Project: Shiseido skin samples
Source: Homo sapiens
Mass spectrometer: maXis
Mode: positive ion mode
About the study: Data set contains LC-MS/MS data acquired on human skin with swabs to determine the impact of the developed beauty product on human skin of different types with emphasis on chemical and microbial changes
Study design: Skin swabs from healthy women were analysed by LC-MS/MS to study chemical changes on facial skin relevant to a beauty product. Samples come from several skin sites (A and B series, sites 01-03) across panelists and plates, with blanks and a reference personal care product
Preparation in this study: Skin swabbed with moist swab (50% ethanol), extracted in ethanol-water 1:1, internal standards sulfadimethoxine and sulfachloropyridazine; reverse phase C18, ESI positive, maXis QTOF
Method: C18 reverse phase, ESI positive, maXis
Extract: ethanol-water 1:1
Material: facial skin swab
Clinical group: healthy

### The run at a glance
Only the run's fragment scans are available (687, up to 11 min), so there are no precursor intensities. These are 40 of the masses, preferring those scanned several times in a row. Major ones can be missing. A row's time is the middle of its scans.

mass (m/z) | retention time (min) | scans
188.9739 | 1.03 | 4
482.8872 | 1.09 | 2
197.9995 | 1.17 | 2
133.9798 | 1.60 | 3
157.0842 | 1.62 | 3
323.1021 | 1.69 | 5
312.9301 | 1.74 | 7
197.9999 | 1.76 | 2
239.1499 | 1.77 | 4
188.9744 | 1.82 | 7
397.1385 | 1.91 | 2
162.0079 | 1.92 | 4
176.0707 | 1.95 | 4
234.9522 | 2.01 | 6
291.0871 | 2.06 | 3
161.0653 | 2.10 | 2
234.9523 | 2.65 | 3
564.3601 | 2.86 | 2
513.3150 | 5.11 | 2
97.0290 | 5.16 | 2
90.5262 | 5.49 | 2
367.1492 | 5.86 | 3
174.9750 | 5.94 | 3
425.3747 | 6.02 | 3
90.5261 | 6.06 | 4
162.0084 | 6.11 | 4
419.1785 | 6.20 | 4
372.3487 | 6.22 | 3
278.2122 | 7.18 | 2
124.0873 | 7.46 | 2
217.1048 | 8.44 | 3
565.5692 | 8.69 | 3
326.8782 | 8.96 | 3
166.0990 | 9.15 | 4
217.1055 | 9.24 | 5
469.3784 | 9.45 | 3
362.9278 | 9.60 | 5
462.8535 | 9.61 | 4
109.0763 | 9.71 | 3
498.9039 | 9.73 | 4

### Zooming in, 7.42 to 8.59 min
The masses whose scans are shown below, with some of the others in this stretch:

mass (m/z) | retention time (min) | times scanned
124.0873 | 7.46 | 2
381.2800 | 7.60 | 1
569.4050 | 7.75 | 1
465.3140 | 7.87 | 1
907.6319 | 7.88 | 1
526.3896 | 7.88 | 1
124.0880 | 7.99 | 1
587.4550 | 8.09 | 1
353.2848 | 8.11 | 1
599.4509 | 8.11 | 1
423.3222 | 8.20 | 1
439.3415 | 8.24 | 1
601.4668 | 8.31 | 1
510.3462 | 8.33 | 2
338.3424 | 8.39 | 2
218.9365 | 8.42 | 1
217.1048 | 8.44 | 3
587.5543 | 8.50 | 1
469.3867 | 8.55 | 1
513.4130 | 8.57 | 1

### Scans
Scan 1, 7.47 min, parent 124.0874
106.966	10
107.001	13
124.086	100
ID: Ion formula C6H10N3+; adduct and structure open. This scan alone may not settle the call.

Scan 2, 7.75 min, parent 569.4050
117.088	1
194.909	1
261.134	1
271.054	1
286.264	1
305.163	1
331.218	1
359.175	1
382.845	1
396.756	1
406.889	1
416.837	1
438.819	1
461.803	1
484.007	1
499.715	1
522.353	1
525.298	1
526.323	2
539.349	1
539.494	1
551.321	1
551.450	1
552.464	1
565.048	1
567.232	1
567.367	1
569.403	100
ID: Ion formula C30H58NaO8+; adduct and structure open. Another ion of the same compound would help confirm this.

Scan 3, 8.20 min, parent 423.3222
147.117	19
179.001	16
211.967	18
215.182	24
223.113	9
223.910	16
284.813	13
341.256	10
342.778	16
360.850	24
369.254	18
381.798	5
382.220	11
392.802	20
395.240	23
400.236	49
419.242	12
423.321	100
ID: Tentative composition C27H44NaO2+. Another ion of the same compound would help confirm this. Much of the strong signal is not assigned to this ion.

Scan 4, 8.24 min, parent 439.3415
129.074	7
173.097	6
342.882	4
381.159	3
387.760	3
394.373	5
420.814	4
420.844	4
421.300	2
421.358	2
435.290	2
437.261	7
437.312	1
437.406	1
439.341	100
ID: Ion formula C24H48NaO5+; adduct and structure open. Another ion of the same compound would help confirm this.

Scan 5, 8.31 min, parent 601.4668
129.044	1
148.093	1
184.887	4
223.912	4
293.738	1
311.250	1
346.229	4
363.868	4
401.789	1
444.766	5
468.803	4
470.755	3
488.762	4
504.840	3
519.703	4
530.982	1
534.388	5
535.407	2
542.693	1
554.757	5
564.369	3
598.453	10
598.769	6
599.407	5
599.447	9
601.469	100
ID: Tentative composition C32H66NaO8+. Another ion of the same compound would help confirm this.

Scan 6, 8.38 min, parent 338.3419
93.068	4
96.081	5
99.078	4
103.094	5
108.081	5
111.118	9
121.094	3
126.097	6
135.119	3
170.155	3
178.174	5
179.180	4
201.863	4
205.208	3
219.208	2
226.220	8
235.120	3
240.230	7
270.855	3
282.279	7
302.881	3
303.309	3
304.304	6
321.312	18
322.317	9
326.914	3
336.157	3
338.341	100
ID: Tentative composition C22H44NO+.

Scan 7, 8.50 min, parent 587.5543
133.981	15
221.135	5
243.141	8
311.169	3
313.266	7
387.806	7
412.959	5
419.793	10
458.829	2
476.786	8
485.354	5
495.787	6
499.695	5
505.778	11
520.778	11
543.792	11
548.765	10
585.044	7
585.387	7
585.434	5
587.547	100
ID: Ion formula C36H72N2NaO2+; adduct and structure open. Another ion of the same compound would help confirm this.

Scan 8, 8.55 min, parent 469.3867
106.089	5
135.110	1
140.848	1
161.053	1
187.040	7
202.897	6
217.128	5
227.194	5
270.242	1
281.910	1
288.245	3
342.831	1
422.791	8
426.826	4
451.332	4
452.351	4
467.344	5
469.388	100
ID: Ion formula C26H54NaO5+; adduct and structure open. Another ion of the same compound would help confirm this.

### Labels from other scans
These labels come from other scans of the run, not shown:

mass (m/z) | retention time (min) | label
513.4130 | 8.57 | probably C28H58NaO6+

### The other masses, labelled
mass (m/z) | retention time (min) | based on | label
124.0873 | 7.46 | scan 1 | probably C6H10N3+
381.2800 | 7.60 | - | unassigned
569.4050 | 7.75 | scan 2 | probably C30H58NaO8+
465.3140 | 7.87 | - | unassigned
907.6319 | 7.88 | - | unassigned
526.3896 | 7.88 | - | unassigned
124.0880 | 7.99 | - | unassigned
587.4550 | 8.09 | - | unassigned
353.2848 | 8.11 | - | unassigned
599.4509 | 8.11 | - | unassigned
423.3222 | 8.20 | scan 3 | tentatively C27H44NaO2+ (the spectrum may be mixed)
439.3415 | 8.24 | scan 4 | probably C24H48NaO5+
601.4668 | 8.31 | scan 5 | tentatively C32H66NaO8+
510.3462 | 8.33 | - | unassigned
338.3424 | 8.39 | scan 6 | tentatively C22H44NO+
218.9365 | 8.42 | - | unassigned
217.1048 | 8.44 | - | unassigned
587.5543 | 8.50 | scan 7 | probably C36H72N2NaO2+
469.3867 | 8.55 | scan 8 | probably C26H54NaO5+